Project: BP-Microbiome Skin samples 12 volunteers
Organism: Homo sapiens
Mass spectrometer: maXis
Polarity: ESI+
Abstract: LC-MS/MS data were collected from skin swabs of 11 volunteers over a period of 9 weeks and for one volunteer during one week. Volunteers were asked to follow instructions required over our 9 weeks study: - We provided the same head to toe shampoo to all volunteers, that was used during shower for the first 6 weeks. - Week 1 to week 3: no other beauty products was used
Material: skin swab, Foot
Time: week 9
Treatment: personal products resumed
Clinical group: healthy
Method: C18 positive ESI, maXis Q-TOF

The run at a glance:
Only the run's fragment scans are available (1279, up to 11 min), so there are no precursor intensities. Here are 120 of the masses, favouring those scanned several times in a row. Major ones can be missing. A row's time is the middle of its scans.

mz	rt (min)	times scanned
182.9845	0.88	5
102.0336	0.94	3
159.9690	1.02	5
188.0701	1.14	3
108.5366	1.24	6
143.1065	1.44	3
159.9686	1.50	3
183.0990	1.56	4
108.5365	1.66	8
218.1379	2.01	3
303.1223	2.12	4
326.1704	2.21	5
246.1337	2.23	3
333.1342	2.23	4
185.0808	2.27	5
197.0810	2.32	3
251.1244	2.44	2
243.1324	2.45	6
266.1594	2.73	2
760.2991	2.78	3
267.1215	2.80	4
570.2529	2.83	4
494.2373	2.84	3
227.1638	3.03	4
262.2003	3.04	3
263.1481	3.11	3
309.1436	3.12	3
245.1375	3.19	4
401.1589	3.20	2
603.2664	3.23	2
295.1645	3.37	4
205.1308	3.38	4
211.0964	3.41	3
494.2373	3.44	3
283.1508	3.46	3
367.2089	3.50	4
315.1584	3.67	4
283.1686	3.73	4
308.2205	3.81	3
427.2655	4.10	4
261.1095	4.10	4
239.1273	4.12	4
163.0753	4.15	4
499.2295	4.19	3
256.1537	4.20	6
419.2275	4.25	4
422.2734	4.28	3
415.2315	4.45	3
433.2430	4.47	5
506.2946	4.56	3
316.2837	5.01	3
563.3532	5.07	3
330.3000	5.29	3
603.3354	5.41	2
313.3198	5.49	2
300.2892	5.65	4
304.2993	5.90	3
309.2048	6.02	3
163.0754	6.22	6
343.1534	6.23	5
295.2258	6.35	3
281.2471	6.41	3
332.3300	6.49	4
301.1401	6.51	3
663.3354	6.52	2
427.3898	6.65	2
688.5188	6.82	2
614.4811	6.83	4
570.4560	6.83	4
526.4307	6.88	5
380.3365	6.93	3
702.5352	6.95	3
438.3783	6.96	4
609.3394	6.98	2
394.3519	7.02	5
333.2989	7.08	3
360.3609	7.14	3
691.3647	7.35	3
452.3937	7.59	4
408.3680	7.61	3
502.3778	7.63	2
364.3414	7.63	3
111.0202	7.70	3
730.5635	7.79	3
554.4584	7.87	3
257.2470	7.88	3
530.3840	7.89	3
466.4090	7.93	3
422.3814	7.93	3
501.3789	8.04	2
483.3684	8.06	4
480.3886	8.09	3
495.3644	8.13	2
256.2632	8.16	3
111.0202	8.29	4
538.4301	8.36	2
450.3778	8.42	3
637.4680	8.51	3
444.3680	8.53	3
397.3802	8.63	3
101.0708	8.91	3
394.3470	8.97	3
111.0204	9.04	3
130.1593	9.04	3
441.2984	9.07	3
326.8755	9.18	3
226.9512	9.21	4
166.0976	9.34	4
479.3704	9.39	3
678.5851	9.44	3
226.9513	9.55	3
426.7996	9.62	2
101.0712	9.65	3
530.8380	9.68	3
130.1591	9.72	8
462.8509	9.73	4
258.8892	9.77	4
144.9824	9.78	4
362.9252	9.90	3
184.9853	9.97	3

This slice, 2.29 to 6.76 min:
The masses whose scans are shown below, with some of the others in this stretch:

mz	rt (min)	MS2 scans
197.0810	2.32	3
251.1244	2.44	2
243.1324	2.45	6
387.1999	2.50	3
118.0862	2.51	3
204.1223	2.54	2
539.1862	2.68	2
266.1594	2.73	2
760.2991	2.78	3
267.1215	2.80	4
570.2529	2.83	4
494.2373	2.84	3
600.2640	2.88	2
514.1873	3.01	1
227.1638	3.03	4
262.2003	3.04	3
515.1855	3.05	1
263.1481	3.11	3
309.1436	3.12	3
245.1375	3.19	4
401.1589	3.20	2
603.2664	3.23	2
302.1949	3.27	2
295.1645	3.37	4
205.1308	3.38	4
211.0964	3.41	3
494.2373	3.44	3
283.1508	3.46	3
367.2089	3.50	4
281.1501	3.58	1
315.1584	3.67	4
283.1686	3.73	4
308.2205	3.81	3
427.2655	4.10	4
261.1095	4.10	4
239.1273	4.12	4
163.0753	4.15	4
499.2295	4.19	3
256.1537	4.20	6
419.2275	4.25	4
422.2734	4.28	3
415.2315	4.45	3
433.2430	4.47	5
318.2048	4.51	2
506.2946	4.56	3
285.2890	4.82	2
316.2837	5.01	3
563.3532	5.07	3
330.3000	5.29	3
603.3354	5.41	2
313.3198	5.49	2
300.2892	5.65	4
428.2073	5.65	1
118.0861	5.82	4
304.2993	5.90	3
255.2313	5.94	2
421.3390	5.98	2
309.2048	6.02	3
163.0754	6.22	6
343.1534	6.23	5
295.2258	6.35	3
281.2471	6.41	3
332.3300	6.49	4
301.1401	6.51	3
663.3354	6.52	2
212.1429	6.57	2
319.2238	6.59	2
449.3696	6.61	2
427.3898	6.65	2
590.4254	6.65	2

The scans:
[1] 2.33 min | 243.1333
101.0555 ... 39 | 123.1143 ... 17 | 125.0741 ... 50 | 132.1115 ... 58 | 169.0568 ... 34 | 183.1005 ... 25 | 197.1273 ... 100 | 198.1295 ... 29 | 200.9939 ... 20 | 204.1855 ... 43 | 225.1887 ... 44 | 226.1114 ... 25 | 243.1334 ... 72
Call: Precursor loses CH2O2 to 197.1273. The ion is C11H19N2O4+. A better scan would help confirm this. Much of the strong signal is not assigned to this ion.

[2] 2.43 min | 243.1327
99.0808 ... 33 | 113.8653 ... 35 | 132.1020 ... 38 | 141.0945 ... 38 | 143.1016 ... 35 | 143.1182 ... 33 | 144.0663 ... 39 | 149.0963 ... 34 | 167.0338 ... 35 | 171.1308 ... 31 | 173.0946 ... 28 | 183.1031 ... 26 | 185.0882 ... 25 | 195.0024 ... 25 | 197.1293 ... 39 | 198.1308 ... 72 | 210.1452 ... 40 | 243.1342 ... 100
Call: The ion is C11H19N2O4+. A better scan would help confirm this. Much of the strong signal is not assigned to this ion.

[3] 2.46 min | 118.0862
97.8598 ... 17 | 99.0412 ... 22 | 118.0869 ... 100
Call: Ion formula probably C5H12NO2+. A better scan would help confirm this.

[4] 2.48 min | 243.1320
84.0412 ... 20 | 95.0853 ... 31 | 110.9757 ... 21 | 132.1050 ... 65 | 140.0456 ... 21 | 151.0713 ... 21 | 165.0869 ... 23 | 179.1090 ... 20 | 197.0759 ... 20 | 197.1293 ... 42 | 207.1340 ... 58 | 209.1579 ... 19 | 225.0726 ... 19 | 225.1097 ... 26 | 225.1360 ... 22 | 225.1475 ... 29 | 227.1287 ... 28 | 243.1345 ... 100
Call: The ion is C11H19N2O4+. A better scan would help confirm this.

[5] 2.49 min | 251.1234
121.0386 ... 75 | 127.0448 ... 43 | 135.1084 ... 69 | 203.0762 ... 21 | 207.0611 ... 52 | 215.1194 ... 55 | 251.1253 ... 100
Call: Ion formula probably C12H20NaO4+. A better scan would help confirm this.

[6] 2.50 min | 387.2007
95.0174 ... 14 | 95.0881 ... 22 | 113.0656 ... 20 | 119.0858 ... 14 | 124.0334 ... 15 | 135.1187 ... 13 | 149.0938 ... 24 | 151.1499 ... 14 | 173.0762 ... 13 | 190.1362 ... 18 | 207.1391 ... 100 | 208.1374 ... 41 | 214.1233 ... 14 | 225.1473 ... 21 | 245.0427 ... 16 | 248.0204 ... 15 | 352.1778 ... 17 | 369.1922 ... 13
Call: Precursor loses H2O to 369.1922, C6H10O5 to 225.1473, C6H12O6 to 207.1391. Ion formula probably C19H31O8+. A better scan would help confirm this. Much of the strong signal is not assigned to this ion.

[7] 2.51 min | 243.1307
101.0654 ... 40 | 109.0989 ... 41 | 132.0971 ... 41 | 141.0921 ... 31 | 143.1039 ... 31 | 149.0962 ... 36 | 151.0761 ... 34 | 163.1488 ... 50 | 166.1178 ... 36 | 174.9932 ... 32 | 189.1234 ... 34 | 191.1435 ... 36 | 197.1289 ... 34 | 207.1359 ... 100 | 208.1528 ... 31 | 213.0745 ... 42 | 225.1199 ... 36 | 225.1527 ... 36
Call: Precursor loses H2O to 225.1199. Small ions: 163.1488 C12H19+.

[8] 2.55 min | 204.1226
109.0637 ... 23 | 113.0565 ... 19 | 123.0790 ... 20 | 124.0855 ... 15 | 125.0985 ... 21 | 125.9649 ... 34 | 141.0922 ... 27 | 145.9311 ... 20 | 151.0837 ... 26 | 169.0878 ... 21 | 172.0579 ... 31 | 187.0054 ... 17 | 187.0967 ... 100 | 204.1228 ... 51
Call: Precursor loses NH3 to 187.0967. Ion formula probably C9H18NO4+. Estimated probability 0.75.

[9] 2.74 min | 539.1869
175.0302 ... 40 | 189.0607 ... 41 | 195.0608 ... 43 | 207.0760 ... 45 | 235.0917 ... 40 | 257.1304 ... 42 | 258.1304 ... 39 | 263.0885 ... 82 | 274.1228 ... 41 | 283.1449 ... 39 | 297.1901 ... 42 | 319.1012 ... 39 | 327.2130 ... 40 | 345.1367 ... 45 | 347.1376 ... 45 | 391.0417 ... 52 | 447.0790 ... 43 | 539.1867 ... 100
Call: No confident match or formula.

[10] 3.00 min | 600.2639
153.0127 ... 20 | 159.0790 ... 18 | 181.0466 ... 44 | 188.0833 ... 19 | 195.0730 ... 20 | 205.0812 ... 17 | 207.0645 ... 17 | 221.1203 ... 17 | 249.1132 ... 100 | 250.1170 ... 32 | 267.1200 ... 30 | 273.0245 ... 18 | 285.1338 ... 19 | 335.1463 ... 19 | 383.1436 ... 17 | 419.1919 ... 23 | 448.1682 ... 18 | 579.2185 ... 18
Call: [M+NH4]+ of C28H38O13; a weak lead is Lyoniresinol 9'-glucoside, COc1cc(C2c3c(cc(OC)c(O)c3OC)CC(CO)C2COC2OC(CO)C(O)C(O)C2O)cc(OC)c1O or something close to it. Estimated probability 0.52.
Possible structures for C28H38O13 [M+NH4]+ (probability): Lyoniresinol 9'-glucoside, COc1cc(C2c3c(cc(OC)c(O)c3OC)CC(CO)C2COC2OC(CO)C(O)C(O)C2O)cc(OC)c1O, p=0.24 | 5,5'-Dimethoxylariciresinol 4-O-glucoside, COc1cc(CC2COC(c3cc(OC)c(OC4OC(CO)C(O)C(O)C4O)c(OC)c3)C2CO)cc(OC)c1O, p=0.03 | not listed, p=0.73

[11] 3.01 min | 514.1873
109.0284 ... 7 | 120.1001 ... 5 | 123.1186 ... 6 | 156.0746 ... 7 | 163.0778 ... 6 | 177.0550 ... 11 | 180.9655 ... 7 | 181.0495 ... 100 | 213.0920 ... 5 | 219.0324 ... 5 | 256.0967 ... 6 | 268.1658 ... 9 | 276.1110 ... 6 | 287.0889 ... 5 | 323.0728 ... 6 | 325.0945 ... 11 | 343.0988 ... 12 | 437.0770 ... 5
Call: C23H32NO12+; most likely C23H28O12 as [M+NH4]+. No structure assigned. A better scan would help confirm this. Estimated probability 0.70.
Possible structures for C23H28O12 [M+NH4]+ (probability): COc1cc(C(=O)OCC2OC(OCCc3ccc(O)c(O)c3)C(O)C(O)C2O)cc(OC)c1O, p=0.09 | COc1cc(C(=O)OCC2OC(Oc3ccc(CCO)cc3O)C(O)C(O)C2O)cc(OC)c1O, p=0.05 | COc1cc(C(=O)OCC2OC(Oc3cc(CCO)ccc3O)C(O)C(O)C2O)cc(OC)c1O, p=0.04 | COc1cc(CO)ccc1OC1OC(COC(=O)c2cc(OC)c(O)c(OC)c2)C(O)C(O)C1O, p=0.04 | not listed, p=0.78

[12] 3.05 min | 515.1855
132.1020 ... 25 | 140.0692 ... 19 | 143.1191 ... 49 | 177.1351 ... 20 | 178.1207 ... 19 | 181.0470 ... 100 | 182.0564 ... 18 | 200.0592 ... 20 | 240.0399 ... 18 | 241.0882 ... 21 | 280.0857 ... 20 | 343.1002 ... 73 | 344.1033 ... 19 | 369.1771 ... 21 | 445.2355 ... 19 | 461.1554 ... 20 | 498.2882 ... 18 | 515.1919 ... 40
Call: Precursor loses 3 H2O to 461.1554. Small ions: 143.1191 C7H15N2O+.

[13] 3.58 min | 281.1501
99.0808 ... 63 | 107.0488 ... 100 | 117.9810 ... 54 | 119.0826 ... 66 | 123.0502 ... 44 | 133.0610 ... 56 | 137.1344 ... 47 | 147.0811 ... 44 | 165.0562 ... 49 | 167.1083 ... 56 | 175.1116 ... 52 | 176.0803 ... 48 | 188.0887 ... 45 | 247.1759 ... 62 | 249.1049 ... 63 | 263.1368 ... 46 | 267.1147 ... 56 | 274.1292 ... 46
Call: Ranked ion formulas (unconfirmed): C14H21N2O4+ 0.61. If right, neutral C14H20N2O4, [M+H]+.

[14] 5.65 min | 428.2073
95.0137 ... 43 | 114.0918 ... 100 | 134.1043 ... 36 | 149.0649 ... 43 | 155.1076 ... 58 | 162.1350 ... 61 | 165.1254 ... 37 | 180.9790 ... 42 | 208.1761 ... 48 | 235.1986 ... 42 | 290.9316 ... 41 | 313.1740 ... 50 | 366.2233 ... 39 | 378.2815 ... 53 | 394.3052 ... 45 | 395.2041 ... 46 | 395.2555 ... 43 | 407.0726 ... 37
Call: Small ions: 155.1076 C9H15O2+, 95.0137 C5H3O2+.

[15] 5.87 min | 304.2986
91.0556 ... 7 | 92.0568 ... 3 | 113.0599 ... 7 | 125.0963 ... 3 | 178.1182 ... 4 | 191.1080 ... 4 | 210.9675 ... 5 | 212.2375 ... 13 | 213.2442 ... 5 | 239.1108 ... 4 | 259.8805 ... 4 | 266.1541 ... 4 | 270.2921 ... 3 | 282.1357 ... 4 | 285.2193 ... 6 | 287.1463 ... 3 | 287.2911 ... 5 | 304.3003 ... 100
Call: Ion formula probably C21H38N+.

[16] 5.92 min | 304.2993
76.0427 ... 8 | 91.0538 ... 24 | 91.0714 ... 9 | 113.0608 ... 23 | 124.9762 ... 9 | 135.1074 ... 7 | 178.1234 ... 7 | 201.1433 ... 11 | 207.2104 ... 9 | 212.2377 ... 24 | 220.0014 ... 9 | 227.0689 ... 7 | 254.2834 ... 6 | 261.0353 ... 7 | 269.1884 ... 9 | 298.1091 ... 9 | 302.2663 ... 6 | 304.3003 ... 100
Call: Ion formula probably C21H38N+.

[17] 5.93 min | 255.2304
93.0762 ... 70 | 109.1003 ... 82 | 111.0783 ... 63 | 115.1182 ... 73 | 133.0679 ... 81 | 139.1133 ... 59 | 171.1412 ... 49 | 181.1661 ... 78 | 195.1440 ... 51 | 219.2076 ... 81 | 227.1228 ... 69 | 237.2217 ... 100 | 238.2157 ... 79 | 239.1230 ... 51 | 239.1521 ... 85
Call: Precursor loses 2 H2O to 219.2076. Ion formula probably C16H31O2+. A better scan would help confirm this. Much of the strong signal is not assigned to this ion.

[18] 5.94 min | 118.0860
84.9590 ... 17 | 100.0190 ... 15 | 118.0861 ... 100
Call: Ion formula probably C5H12NO2+. A better scan would help confirm this.

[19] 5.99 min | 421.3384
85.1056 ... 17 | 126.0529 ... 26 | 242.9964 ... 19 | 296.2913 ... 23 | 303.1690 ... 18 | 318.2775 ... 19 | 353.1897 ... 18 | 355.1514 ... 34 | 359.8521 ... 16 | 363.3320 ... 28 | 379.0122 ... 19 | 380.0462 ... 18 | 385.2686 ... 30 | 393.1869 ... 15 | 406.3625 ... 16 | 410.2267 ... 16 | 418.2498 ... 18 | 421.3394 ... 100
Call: Ion formula probably C23H46N2NaO3+. A better scan would help confirm this. Much of the strong signal is not assigned to this ion.

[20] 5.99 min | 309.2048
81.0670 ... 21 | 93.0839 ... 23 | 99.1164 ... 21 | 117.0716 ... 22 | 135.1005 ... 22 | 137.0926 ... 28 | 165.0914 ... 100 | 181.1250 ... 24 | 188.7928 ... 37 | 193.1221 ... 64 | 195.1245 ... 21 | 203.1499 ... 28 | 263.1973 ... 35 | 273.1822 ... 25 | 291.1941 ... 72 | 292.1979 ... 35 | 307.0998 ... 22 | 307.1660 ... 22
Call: Precursor loses H2O to 291.1941, 2 H2O to 273.1822, CH2O2 to 263.1973. Ion formula probably C18H29O4+. Much of the strong signal is not assigned to this ion.

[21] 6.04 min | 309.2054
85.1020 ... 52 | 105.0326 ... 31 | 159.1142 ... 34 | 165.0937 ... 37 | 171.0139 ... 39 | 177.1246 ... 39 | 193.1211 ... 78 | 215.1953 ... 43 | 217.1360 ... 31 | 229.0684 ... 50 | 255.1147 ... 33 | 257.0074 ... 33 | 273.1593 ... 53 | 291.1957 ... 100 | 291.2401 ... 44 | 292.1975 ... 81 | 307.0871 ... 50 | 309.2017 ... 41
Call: Precursor loses H2O to 291.1957. Ion formula probably C18H29O4+. A better scan would help confirm this. Much of the strong signal is not assigned to this ion.

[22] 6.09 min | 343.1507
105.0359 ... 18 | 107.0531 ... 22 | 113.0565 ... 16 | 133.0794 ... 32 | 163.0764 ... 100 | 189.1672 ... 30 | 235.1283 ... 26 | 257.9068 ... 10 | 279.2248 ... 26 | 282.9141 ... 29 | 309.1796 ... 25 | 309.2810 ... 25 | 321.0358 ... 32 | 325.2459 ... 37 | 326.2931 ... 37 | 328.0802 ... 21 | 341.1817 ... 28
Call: Ion formula probably C20H23O5+. A better scan would help confirm this. Much of the strong signal is not assigned to this ion.

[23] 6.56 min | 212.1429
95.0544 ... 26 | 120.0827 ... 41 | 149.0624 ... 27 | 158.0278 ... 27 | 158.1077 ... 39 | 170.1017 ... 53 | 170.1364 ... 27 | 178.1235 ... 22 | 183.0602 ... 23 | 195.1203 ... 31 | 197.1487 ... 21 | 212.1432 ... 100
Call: Ion formula probably C15H18N+. Much of the strong signal is not assigned to this ion.

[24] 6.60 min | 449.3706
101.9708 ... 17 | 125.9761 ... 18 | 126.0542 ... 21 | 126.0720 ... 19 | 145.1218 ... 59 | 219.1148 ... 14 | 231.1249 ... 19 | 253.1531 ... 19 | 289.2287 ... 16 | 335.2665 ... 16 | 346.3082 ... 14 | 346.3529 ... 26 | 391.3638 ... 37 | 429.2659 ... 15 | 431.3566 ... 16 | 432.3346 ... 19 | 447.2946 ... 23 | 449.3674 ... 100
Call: Precursor loses H2O to 431.3566. Ion formula probably C25H50N2NaO3+. A better scan would help confirm this.

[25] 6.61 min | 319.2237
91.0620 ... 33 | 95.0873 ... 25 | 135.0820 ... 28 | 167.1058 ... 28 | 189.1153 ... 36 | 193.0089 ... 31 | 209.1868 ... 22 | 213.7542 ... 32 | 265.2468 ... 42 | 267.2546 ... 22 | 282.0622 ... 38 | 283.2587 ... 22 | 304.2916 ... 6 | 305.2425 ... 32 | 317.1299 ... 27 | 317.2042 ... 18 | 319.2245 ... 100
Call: The ion is C18H32NaO3+. Another ion of the same compound would help confirm this. Much of the strong signal is not assigned to this ion.

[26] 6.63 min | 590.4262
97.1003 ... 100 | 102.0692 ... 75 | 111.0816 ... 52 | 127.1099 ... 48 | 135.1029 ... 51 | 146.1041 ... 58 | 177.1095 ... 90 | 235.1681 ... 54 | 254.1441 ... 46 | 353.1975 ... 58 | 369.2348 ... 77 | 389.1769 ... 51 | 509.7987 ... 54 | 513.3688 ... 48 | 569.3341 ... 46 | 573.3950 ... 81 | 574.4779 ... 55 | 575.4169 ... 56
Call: Precursor loses NH3 to 573.3950. Ion formula probably C31H60NO9+. A better scan would help confirm this. Much of the strong signal is not assigned to this ion.

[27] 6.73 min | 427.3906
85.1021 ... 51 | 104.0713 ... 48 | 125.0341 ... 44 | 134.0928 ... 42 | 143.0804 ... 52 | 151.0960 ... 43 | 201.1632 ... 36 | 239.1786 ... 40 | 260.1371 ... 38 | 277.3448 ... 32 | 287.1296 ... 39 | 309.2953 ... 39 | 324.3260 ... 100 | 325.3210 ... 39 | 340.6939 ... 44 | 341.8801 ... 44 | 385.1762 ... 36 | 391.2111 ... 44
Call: The ion is C25H51N2O3+. A better scan would help confirm this. Much of the strong signal is not assigned to this ion.

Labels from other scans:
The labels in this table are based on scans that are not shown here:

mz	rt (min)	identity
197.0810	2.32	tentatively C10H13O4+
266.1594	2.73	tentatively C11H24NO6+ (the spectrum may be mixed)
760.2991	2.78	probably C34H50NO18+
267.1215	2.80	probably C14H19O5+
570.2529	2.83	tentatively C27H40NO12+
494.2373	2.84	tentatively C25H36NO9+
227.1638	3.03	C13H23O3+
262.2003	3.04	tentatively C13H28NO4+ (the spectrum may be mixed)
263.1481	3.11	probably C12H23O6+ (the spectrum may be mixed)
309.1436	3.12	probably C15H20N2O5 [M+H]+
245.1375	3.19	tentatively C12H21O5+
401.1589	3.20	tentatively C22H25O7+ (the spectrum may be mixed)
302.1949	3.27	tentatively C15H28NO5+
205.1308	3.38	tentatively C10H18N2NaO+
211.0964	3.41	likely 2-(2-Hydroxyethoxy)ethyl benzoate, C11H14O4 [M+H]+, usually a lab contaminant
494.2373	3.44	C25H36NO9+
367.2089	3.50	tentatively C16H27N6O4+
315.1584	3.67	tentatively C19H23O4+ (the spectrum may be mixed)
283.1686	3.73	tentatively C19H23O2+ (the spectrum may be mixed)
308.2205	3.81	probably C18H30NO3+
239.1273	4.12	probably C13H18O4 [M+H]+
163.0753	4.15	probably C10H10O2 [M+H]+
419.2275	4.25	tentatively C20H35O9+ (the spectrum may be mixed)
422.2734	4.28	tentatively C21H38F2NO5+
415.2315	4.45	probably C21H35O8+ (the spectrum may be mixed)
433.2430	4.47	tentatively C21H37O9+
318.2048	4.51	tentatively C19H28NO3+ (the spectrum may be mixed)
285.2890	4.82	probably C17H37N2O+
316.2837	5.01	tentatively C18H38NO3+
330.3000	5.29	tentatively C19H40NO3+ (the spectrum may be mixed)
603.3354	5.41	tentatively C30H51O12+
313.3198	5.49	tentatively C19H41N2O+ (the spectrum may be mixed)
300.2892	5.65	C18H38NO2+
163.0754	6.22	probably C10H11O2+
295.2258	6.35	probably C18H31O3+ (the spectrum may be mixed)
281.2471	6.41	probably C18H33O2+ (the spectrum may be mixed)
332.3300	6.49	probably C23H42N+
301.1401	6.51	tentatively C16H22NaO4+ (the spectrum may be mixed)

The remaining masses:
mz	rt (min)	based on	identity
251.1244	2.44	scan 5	tentatively C12H20NaO4+
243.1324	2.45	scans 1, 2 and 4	probably C11H19N2O4+ (the spectrum may be mixed)
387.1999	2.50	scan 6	tentatively C19H31O8+ (the spectrum may be mixed)
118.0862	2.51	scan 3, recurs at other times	tentatively C5H12NO2+ (perhaps background, or a peak's tail)
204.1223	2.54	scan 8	tentatively C9H18NO4+
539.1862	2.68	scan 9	unknown
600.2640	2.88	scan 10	tentatively Lyoniresinol 9'-glucoside or an isomer, C28H38O13 [M+NH4]+
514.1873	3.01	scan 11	probably C23H28O12 [M+NH4]+
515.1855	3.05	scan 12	unknown
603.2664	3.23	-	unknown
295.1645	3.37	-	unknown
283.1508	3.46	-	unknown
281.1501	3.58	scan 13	unknown
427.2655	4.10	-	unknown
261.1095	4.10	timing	probably [M+Na]+ of the molecule that gives 239.1273 (C13H18O4)
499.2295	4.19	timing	probably [2M+Na]+ of the molecule that gives 239.1273 (C13H18O4)
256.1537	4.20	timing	probably [M+NH4]+ of the molecule that gives 239.1273 (C13H18O4)
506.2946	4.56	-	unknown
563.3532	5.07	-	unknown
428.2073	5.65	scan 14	unknown
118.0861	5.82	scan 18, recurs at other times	tentatively C5H12NO2+ (perhaps background, or a peak's tail)
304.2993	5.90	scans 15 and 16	tentatively C21H38N+
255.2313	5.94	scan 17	tentatively C16H31O2+ (the spectrum may be mixed)
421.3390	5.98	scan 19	tentatively C23H46N2NaO3+ (the spectrum may be mixed)
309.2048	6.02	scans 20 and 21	tentatively C18H29O4+ (the spectrum may be mixed)
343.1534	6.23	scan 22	tentatively C20H23O5+ (the spectrum may be mixed)
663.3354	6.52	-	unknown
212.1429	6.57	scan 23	tentatively C15H18N+ (the spectrum may be mixed)
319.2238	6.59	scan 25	probably C18H32NaO3+ (the spectrum may be mixed)
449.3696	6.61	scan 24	tentatively C25H50N2NaO3+
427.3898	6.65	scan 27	probably C25H51N2O3+ (the spectrum may be mixed)
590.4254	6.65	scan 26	tentatively C31H60NO9+ (the spectrum may be mixed), in a PEG-type series, so probably a contaminant

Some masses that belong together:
- At 4.12 min, 4 masses probably come from one molecule, C13H18O4: 239.1273 [M+H]+, 261.1095 [M+Na]+, 256.1537 [M+NH4]+ and 499.2295 [2M+Na]+.